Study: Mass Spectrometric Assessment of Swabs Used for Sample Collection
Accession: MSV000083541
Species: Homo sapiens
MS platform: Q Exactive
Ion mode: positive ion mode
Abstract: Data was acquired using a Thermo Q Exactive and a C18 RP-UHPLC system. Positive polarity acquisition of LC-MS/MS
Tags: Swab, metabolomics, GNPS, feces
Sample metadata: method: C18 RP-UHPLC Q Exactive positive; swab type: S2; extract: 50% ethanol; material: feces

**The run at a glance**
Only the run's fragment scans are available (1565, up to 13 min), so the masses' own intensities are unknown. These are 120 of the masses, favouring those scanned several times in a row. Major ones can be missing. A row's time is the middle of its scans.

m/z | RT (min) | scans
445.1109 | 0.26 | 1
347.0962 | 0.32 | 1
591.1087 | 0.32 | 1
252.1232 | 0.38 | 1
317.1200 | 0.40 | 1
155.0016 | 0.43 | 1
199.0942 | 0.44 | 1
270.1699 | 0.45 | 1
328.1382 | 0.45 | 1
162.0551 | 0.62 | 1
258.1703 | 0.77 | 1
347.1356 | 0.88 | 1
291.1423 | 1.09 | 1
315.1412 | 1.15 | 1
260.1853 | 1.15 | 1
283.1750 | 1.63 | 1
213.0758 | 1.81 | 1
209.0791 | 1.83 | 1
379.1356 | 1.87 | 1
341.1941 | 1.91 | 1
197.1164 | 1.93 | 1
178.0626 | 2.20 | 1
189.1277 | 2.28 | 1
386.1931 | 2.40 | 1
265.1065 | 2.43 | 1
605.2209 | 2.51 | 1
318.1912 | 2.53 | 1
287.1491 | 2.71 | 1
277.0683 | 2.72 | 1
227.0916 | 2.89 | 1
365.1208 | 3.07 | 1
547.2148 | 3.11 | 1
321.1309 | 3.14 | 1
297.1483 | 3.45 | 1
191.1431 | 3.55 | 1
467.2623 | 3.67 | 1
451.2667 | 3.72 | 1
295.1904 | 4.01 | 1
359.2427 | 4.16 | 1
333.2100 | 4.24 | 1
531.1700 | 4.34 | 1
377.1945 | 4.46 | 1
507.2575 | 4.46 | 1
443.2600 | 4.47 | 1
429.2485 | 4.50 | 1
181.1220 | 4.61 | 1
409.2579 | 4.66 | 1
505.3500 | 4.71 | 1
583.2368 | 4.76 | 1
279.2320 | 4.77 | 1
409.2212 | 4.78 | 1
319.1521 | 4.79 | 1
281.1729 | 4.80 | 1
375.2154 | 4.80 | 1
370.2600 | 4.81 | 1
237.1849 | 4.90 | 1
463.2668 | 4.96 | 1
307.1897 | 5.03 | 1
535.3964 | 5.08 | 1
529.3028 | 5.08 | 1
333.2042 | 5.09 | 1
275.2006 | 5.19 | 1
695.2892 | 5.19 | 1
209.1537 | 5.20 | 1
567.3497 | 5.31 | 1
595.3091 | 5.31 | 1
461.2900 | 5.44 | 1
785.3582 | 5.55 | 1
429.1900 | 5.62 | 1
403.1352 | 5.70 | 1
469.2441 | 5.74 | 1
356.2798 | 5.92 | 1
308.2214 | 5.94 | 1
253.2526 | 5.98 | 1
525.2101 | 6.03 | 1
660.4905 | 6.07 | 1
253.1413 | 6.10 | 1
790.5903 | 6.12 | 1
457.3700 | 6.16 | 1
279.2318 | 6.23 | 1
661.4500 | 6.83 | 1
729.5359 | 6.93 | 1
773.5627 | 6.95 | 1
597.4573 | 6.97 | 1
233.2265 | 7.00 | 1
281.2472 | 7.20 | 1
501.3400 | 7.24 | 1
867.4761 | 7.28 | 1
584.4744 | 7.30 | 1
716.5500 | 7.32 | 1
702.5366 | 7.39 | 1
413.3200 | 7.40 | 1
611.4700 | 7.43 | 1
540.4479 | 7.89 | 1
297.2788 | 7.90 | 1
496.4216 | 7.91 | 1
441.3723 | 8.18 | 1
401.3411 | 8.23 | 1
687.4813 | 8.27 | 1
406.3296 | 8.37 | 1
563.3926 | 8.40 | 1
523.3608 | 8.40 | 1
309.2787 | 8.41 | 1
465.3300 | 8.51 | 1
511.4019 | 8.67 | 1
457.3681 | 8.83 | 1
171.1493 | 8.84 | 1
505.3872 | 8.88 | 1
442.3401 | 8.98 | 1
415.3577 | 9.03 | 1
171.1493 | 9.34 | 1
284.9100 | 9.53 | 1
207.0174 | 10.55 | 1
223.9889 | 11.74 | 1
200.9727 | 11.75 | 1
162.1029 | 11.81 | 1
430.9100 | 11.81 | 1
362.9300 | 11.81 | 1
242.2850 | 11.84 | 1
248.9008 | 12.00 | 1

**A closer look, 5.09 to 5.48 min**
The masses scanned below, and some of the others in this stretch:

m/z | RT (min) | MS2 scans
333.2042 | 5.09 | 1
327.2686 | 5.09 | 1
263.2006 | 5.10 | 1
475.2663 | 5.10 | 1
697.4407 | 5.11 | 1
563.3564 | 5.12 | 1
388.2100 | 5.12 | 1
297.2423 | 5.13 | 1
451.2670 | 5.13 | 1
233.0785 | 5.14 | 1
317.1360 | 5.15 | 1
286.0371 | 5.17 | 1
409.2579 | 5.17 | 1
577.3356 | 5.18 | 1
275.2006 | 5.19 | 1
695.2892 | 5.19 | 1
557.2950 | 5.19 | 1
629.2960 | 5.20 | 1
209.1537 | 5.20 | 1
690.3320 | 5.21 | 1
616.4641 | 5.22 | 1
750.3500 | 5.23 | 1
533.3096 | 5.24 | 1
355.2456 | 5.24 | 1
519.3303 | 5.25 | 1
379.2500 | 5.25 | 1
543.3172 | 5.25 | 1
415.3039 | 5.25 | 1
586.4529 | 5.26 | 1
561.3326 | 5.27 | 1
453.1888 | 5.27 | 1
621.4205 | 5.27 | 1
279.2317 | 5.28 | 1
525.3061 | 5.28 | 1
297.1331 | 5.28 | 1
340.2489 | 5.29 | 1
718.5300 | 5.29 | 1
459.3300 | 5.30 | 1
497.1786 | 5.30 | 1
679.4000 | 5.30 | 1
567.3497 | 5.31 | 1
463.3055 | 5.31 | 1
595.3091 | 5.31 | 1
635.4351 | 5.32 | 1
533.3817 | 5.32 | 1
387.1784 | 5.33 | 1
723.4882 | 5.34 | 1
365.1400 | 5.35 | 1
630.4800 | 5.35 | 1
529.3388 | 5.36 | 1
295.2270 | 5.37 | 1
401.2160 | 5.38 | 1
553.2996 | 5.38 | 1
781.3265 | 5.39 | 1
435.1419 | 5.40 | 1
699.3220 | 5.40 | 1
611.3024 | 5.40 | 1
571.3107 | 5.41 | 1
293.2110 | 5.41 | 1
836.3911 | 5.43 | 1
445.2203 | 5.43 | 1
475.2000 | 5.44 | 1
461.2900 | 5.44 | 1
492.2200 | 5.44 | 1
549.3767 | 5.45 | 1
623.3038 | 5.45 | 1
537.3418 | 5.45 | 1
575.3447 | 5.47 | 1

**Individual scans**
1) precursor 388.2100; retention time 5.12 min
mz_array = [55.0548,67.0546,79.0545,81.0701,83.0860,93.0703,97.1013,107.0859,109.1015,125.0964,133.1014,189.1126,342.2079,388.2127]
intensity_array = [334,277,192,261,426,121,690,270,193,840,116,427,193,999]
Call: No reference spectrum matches. Tentative formulas, best first: C15H35NO8P+, score 0.12; C20H31NNaO5+, score 0.09. Low-mass fragments fit 133.1014 C10H13+, 125.0964 C8H13O+, 109.1015 C8H13+, 107.0859 C8H11+, 97.1013 C7H13+, 93.0703 C7H9+, 83.0860 C6H11+, 81.0701 C6H9+, 79.0545 C6H7+, 67.0546 C5H7+, 55.0548 C4H7+.

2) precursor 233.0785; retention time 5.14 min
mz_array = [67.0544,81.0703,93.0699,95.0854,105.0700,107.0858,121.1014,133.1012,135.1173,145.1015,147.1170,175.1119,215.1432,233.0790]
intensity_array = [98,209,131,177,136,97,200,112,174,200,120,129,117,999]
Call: Ion C11H14NaO4+, likely [M+Na]+ of C11H14O4; structure open.
Assigned peaks:
67.0544: C5H7+
81.0703: C6H9+
93.0699: C7H9+
95.0854: C7H11+
105.0700: C8H9+
107.0858: C8H11+
121.1014: C9H13+
233.0790: precursor

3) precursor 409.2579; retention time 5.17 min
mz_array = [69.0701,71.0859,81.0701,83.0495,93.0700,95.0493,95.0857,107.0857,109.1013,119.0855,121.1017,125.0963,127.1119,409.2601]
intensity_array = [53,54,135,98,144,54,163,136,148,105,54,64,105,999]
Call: Best formula C23H36O6 as [M+H]+; not identified further.
Assigned peaks:
69.0701: C5H9+
71.0859: C5H11+
81.0701: C6H9+
83.0495: C5H7O+
93.0700: C7H9+
95.0493: C6H7O+
95.0857: C7H11+
107.0857: C8H11+
109.1013: C8H13+
119.0855: C9H11+
121.1017: C9H13+
125.0963: C8H13O+
127.1119: C8H15O+
409.2601: precursor

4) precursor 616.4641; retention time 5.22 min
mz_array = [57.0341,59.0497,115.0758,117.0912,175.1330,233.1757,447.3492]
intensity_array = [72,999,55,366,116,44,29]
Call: Likely PPG (10), CC(O)COC(C)COC(C)COC(C)COC(C)COC(C)COC(C)COC(C)COC(C)COC(C)CO (C30H62O11, [M+NH4]+).
Assigned peaks:
57.0341: C3H5O+
59.0497: C3H7O+
115.0758: C6H11O2+
117.0912: C6H13O2+
175.1330: C9H19O3+
233.1757: C12H25O4+
Candidates for C30H62O11 [M+NH4]+, with the chance of each:
PPG (10), CC(O)COC(C)COC(C)COC(C)COC(C)COC(C)COC(C)COC(C)COC(C)COC(C)CO (0.81)
CC(O)COC(C)COC(C)COC(C)COC(C)COCC(C)OCC(C)OCC(C)OCC(C)OCC(C)O (0.06)
none of these (0.13)

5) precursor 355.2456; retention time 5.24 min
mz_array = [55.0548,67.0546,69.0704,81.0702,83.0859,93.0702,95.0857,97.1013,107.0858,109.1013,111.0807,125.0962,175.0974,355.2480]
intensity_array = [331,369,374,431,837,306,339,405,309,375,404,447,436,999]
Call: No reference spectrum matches. Tentative formulas, best first: C18H36NaO5+, score 0.11. Low-mass fragments fit 125.0962 C8H13O+, 111.0807 C7H11O+, 109.1013 C8H13+, 107.0858 C8H11+, 97.1013 C7H13+, 95.0857 C7H11+, 93.0702 C7H9+, 83.0859 C6H11+, 81.0702 C6H9+, 69.0704 C5H9+, 67.0546 C5H7+, 55.0548 C4H7+.

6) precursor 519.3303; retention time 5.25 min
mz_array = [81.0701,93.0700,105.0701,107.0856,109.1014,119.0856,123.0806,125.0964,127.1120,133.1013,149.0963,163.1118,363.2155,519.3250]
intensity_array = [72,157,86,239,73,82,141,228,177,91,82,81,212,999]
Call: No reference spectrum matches. No confident formula. Low-mass fragments fit 163.1118 C11H15O+, 149.0963 C10H13O+, 133.1013 C10H13+, 127.1120 C8H15O+, 125.0964 C8H13O+, 123.0806 C8H11O+, 119.0856 C9H11+, 109.1014 C8H13+, 107.0856 C8H11+, 105.0701 C8H9+, 93.0700 C7H9+, 81.0701 C6H9+.

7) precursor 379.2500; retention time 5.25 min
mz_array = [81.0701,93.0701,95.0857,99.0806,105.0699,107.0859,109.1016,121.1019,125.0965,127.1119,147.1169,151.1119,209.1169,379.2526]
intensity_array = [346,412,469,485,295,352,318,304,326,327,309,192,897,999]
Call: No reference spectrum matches. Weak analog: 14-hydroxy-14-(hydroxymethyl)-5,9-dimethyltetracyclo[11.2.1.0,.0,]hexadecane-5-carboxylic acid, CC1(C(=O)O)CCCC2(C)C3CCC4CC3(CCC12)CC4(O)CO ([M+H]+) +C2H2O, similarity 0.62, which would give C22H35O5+. Tentative formulas, best first: C19H39O5S+, score 0.12. Low-mass fragments fit 151.1119 C10H15O+, 147.1169 C11H15+, 127.1119 C8H15O+, 125.0965 C8H13O+, 121.1019 C9H13+, 109.1016 C8H13+, 107.0859 C8H11+, 105.0699 C8H9+, 99.0806 C6H11O+, 95.0857 C7H11+, 93.0701 C7H9+, 81.0701 C6H9+.

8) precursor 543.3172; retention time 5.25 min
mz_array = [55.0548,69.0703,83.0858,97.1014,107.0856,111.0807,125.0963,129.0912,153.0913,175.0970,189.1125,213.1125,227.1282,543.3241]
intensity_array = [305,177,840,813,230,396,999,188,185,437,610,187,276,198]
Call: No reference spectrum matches. Tentative formulas, best first: C28H47O10+, score 0.87. If C28H47O10+: assigned product ions: 227.1282 C12H19O4+, 213.1125 C11H17O4+, 189.1125 C9H17O4+, 175.0970 C8H15O4+, 153.0913 C9H13O2+, 129.0912 C7H13O2+, 125.0963 C8H13O+, 111.0807 C7H11O+, 107.0856 C8H11+, 97.1014 C7H13+, 83.0858 C6H11+, 69.0703 C5H9+, 55.0548 C4H7+.

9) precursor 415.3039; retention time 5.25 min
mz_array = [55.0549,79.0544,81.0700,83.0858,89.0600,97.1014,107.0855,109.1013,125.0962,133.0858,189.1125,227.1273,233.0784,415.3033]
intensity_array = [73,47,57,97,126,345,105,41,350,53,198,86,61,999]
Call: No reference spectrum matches. Tentative formulas, best first: C23H43O6+, score 0.43. Low-mass fragments fit 125.0962 C8H13O+, 109.1013 C8H13+, 107.0855 C8H11+, 97.1014 C7H13+, 89.0600 C4H9O2+, 83.0858 C6H11+, 81.0700 C6H9+, 79.0544 C6H7+, 55.0549 C4H7+.

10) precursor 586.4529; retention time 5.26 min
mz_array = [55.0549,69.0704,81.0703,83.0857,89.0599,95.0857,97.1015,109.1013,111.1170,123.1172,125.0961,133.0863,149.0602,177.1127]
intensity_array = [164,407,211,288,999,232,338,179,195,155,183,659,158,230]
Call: Ion C29H64NO10+, likely [M+NH4]+ of C29H60O10; structure open.
Assigned peaks:
55.0549: C4H7+
69.0704: C5H9+
81.0703: C6H9+
83.0857: C6H11+
89.0599: C4H9O2+
95.0857: C7H11+
97.1015: C7H13+
109.1013: C8H13+
111.1170: C8H15+
123.1172: C9H15+
125.0961: C8H13O+
133.0863: C6H13O3+
149.0602: C9H9O2+
177.1127: C8H17O4+
Candidates for C29H60O10 [M+NH4]+, with the chance of each:
CCCCCCCCCCCC(O)COCCOCCOCCOCCOCCOCCOCCOCCO (in silico) (0.11)
CCCCCCCCCCCOCCOCCOCCOCCOCCOCCOCCOCCOCCO (0.05)
none of these (0.84)

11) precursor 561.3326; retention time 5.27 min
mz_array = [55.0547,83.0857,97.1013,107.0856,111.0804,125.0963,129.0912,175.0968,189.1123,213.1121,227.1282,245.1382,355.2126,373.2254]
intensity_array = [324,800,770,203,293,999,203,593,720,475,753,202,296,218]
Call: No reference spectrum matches. Tentative formulas, best first: C34H45N2O5+, score 0.67. If right, neutral C34H44N2O5, [M+H]+. If C34H45N2O5+: fragments: 245.1382 C12H21O5+, 227.1282 C12H19O4+, 213.1121 C11H17O4+, 189.1123 C9H17O4+, 175.0968 C8H15O4+, 129.0912 C7H13O2+, 125.0963 C8H13O+, 111.0804 C7H11O+, 107.0856 C8H11+, 97.1013 C7H13+, 83.0857 C6H11+, 55.0547 C4H7+.

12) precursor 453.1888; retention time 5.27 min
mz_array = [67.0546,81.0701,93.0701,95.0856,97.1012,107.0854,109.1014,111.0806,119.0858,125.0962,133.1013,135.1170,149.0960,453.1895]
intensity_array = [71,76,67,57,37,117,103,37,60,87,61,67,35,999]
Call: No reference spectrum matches. No confident formula. Low-mass fragments fit 135.1170 C10H15+, 133.1013 C10H13+, 125.0962 C8H13O+, 119.0858 C9H11+, 111.0806 C7H11O+, 109.1014 C8H13+, 107.0854 C8H11+, 97.1012 C7H13+, 95.0856 C7H11+, 93.0701 C7H9+, 81.0701 C6H9+, 67.0546 C5H7+.

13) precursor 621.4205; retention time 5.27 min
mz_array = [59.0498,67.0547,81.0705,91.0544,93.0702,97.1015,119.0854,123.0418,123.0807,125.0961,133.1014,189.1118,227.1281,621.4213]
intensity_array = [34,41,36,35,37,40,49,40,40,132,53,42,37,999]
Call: Comes out with scan 4, and the two masses fit one molecule, C30H62O11, as [M+NH4]+ there and [M+Na]+ here. [M+Na]+ of C30H62O11; best candidate, uncertain: PPG (10), CC(O)COC(C)COC(C)COC(C)COC(C)COC(C)COC(C)COC(C)COC(C)COC(C)CO. Another ion of the same compound would help confirm this.
Assigned peaks:
59.0498: C3H7O+
67.0547: C5H7+
81.0705: C6H9+
91.0544: C7H7+
93.0702: C7H9+
97.1015: C7H13+
119.0854: C9H11+
123.0807: C8H11O+
125.0961: C8H13O+
133.1014: C10H13+
189.1118: C9H17O4+
227.1281: C12H19O4+
621.4213: precursor

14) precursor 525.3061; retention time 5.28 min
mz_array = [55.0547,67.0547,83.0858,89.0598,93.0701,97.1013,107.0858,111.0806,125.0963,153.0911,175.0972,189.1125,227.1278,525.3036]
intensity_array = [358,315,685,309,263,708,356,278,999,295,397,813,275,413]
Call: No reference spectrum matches. Tentative formulas, best first: C28H45O9+, score 0.84. If C28H45O9+: fragments: 227.1278 C12H19O4+, 189.1125 C9H17O4+, 175.0972 C8H15O4+, 153.0911 C9H13O2+, 125.0963 C8H13O+, 111.0806 C7H11O+, 107.0858 C8H11+, 97.1013 C7H13+, 93.0701 C7H9+, 89.0598 C4H9O2+, 83.0858 C6H11+, 67.0547 C5H7+, 55.0547 C4H7+.

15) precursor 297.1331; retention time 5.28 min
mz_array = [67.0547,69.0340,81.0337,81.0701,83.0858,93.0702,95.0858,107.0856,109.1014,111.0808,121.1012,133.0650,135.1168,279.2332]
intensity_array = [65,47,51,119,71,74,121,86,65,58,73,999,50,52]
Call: Ion C15H21O6+, likely [M+H]+ of C15H20O6; structure open.
Assigned peaks:
67.0547: C5H7+
69.0340: C4H5O+
81.0337: C5H5O+
81.0701: C6H9+
83.0858: C6H11+
93.0702: C7H9+
95.0858: C7H11+
107.0856: C8H11+
109.1014: C8H13+
111.0808: C7H11O+
121.1012: C9H13+
133.0650: C9H9O+
135.1168: C10H15+

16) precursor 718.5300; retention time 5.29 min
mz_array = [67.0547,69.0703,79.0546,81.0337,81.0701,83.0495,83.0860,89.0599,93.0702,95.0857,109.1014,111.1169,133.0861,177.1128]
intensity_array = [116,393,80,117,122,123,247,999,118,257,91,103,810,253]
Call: [M+NH4]+ of C35H72O13; a weak lead is CCCCCCCCCCCOCCOCCOCCOCCOCCOCCOCCOCCOCCOCCOCCOCCO or something close to it. This scan alone may not settle the call.
Assigned peaks:
67.0547: C5H7+
69.0703: C5H9+
79.0546: C6H7+
81.0337: C5H5O+
81.0701: C6H9+
83.0495: C5H7O+
83.0860: C6H11+
89.0599: C4H9O2+
93.0702: C7H9+
95.0857: C7H11+
109.1014: C8H13+
111.1169: C8H15+
133.0861: C6H13O3+
177.1128: C8H17O4+
Candidates for C35H72O13 [M+NH4]+, with the chance of each:
CCCCCCCCCCCOCCOCCOCCOCCOCCOCCOCCOCCOCCOCCOCCOCCO (0.17)
none of these (0.83)

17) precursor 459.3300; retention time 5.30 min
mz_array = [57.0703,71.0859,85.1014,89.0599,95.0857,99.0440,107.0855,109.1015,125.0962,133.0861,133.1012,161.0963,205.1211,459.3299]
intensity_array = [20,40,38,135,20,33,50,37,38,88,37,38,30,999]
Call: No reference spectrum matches. Tentative formulas, best first: C25H47O7+, score 0.21. Low-mass fragments fit 133.1012 C10H13+, 133.0861 C6H13O3+, 125.0962 C8H13O+, 109.1015 C8H13+, 107.0855 C8H11+, 99.0440 C5H7O2+, 95.0857 C7H11+, 89.0599 C4H9O2+, 85.1014 C6H13+, 71.0859 C5H11+, 57.0703 C4H9+.

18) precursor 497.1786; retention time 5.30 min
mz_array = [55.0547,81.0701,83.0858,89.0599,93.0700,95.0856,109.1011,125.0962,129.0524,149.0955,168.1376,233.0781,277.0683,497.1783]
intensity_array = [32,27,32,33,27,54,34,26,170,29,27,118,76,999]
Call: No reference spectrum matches. Tentative formulas, best first: C25H30NaO9+, score 0.30. Low-mass fragments fit 125.0962 C8H13O+, 109.1011 C8H13+, 95.0856 C7H11+, 93.0700 C7H9+, 89.0599 C4H9O2+, 83.0858 C6H11+, 81.0701 C6H9+, 55.0547 C4H7+.

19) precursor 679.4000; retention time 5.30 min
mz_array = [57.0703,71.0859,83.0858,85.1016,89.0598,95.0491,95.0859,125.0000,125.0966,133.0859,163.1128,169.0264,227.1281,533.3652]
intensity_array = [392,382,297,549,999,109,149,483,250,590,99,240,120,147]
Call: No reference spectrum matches. No confident formula. Low-mass fragments fit 133.0859 C6H13O3+, 125.0966 C8H13O+, 95.0859 C7H11+, 95.0491 C6H7O+, 89.0598 C4H9O2+, 85.1016 C6H13+, 83.0858 C6H11+, 71.0859 C5H11+, 57.0703 C4H9+.

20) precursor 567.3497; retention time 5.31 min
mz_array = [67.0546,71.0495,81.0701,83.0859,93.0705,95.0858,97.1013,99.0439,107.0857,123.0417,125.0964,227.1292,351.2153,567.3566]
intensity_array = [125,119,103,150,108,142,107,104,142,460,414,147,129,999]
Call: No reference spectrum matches. No confident formula. Low-mass fragments fit 125.0964 C8H13O+, 107.0857 C8H11+, 97.1013 C7H13+, 95.0858 C7H11+, 93.0705 C7H9+, 83.0859 C6H11+, 81.0701 C6H9+, 71.0495 C4H7O+, 67.0546 C5H7+.

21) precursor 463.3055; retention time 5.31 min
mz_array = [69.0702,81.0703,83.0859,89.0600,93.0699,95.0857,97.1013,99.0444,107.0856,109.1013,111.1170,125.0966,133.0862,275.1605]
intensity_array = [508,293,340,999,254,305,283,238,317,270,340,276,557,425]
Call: Tentative composition C27H43O6+.
Assigned peaks:
69.0702: C5H9+
81.0703: C6H9+
83.0859: C6H11+
93.0699: C7H9+
95.0857: C7H11+
97.1013: C7H13+
99.0444: C5H7O2+
107.0856: C8H11+
109.1013: C8H13+
111.1170: C8H15+
125.0966: C8H13O+

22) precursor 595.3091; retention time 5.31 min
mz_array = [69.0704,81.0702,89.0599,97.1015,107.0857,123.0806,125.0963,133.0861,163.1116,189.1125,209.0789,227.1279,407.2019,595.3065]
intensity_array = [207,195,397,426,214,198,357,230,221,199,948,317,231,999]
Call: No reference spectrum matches. No confident formula. Low-mass fragments fit 133.0861 C6H13O3+, 125.0963 C8H13O+, 123.0806 C8H11O+, 107.0857 C8H11+, 97.1015 C7H13+, 89.0599 C4H9O2+, 81.0702 C6H9+, 69.0704 C5H9+.

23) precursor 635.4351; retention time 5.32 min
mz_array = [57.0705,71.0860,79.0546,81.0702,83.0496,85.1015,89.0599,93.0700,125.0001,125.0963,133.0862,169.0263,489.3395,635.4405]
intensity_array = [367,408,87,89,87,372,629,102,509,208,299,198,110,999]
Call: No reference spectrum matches. No confident formula. Low-mass fragments fit 133.0862 C6H13O3+, 125.0963 C8H13O+, 93.0700 C7H9+, 89.0599 C4H9O2+, 85.1015 C6H13+, 83.0496 C5H7O+, 81.0702 C6H9+, 79.0546 C6H7+, 71.0860 C5H11+, 57.0705 C4H9+.

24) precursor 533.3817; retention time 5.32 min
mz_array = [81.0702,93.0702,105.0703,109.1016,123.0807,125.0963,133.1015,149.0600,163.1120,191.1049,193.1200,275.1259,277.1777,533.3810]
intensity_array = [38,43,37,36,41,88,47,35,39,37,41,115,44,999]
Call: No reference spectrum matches. Tentative formulas, best first: C30H54NaO6+, score 0.13. Low-mass fragments fit 163.1120 C11H15O+, 133.1015 C10H13+, 125.0963 C8H13O+, 123.0807 C8H11O+, 109.1016 C8H13+, 105.0703 C8H9+, 93.0702 C7H9+, 81.0702 C6H9+.

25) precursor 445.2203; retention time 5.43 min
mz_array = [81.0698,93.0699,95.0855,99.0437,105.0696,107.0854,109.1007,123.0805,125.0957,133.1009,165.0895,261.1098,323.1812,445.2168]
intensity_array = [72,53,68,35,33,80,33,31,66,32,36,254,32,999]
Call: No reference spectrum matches. Tentative formulas, best first: C23H34NaO7+, score 0.08. Low-mass fragments fit 133.1009 C10H13+, 123.0805 C8H11O+, 109.1007 C8H13+, 107.0854 C8H11+, 105.0696 C8H9+, 95.0855 C7H11+, 93.0699 C7H9+, 81.0698 C6H9+.

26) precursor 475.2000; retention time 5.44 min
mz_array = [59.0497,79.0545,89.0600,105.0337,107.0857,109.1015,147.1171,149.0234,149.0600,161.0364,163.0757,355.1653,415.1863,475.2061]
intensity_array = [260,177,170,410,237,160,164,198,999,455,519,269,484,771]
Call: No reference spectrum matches. No confident formula. Low-mass fragments fit 147.1171 C11H15+, 109.1015 C8H13+, 107.0857 C8H11+, 89.0600 C4H9O2+, 79.0545 C6H7+, 59.0497 C3H7O+.

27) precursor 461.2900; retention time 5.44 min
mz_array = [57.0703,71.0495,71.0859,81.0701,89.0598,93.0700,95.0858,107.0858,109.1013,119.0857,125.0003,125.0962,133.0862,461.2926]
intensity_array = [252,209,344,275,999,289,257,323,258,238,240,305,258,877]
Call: Tentative composition C27H41O6+.
Assigned peaks:
57.0703: C4H9+
71.0495: C4H7O+
71.0859: C5H11+
81.0701: C6H9+
93.0700: C7H9+
95.0858: C7H11+
107.0858: C8H11+
109.1013: C8H13+
119.0857: C9H11+
125.0962: C8H13O+
461.2926: precursor

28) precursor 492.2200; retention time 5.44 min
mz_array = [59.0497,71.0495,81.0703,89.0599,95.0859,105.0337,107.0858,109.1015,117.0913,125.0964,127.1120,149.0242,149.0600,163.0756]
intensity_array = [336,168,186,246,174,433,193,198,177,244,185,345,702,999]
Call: Ion C25H34NO9+, likely [M+NH4]+ of C25H30O9; structure open. Likely class: Benzene and substituted derivatives.
Assigned peaks:
59.0497: C3H7O+
71.0495: C4H7O+
81.0703: C6H9+
89.0599: C4H9O2+
95.0859: C7H11+
105.0337: C7H5O+
107.0858: C8H11+
109.1015: C8H13+
117.0913: C6H13O2+
125.0964: C8H13O+
127.1120: C8H15O+
149.0242: C8H5O3+
149.0600: C9H9O2+
163.0756: C10H11O2+

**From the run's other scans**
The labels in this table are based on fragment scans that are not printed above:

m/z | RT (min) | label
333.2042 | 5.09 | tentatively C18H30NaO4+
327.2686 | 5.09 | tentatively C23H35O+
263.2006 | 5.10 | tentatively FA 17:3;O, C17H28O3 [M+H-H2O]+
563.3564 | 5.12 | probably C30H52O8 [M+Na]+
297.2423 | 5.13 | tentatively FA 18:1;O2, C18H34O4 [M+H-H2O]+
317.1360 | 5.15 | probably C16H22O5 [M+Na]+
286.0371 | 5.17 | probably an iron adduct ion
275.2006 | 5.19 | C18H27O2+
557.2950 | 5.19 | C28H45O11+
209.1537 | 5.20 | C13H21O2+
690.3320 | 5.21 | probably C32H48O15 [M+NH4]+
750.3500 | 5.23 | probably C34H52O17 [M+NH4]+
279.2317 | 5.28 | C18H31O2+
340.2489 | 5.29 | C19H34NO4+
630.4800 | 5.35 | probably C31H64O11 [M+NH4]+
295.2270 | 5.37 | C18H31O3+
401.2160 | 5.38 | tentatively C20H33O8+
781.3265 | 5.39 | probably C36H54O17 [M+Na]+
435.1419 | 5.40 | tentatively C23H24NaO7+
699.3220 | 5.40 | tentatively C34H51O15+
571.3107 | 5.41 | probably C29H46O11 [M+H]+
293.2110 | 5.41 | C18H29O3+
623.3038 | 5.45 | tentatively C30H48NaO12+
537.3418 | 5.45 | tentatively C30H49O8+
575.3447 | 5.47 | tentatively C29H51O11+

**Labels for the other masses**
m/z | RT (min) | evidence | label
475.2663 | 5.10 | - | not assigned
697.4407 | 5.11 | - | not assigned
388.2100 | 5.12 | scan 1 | not assigned
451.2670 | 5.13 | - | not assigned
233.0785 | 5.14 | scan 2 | probably C11H14O4 [M+Na]+
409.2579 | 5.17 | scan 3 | probably C23H36O6 [M+H]+
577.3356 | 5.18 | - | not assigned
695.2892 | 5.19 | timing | probably [M+Na]+ of the molecule that gives 690.3320 (C32H48O15)
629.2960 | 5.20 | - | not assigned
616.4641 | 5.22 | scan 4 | likely PPG (10), C30H62O11 [M+NH4]+, usually a lab contaminant
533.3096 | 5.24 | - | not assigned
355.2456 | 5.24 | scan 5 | not assigned
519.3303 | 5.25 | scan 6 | not assigned
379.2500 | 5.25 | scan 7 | not assigned
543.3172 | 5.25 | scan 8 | not assigned
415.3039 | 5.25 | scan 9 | not assigned
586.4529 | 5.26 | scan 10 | probably C29H60O10 [M+NH4]+
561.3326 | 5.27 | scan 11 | not assigned
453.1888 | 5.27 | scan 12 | not assigned
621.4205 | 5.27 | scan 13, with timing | probably [M+Na]+ of the molecule that gives 616.4641 (likely PPG (10)), usually a lab contaminant
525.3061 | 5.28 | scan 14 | not assigned
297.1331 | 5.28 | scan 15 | probably C15H20O6 [M+H]+
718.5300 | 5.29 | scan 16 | tentatively CCCCCCCCCCCOCCOCCOCCOCCOCCOCCOCCOCCOCCOCCOCCOCCO or an isomer, C35H72O13 [M+NH4]+, usually a lab contaminant
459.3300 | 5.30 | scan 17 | not assigned
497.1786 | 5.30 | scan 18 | not assigned
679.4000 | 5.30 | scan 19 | not assigned
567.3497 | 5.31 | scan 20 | not assigned
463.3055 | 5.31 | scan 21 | tentatively C27H43O6+
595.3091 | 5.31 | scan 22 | not assigned
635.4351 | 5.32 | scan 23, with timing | probably [M+Na]+ of the molecule that gives 630.4800 (C31H64O11)
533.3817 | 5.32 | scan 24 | not assigned
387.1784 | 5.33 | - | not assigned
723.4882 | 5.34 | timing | probably [M+Na]+ of the molecule that gives 718.5300 (C35H72O13), usually a lab contaminant
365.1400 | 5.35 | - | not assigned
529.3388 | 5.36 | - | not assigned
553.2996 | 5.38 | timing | probably [M+H-H2O]+ of the molecule that gives 571.3107 (C29H46O11)
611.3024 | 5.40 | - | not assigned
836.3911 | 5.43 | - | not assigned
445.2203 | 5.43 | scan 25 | not assigned
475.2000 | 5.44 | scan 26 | not assigned
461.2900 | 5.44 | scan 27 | tentatively C27H41O6+
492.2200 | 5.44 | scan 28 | probably C25H30O9 [M+NH4]+
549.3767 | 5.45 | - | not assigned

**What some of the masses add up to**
- At 5.21 min, 2 masses probably come from one molecule, C32H48O15: 690.3320 [M+NH4]+ and 695.2892 [M+Na]+.
- At 5.22 min, 2 masses probably come from one molecule, likely PPG (10) (C30H62O11), usually a lab contaminant: 616.4641 [M+NH4]+ and 621.4205 [M+Na]+.
- At 5.29 min, 2 masses probably come from one molecule, tentatively CCCCCCCCCCCOCCOCCOCCOCCOCCOCCOCCOCCOCCOCCOCCOCCO or an isomer (C35H72O13), usually a lab contaminant: 718.5300 [M+NH4]+ and 723.4882 [M+Na]+.
- At 5.35 min, 2 masses probably come from one molecule, C31H64O11: 630.4800 [M+NH4]+ and 635.4351 [M+Na]+.
- At 5.41 min, 2 masses probably come from one molecule, C29H46O11: 571.3107 [M+H]+ and 553.2996 [M+H-H2O]+.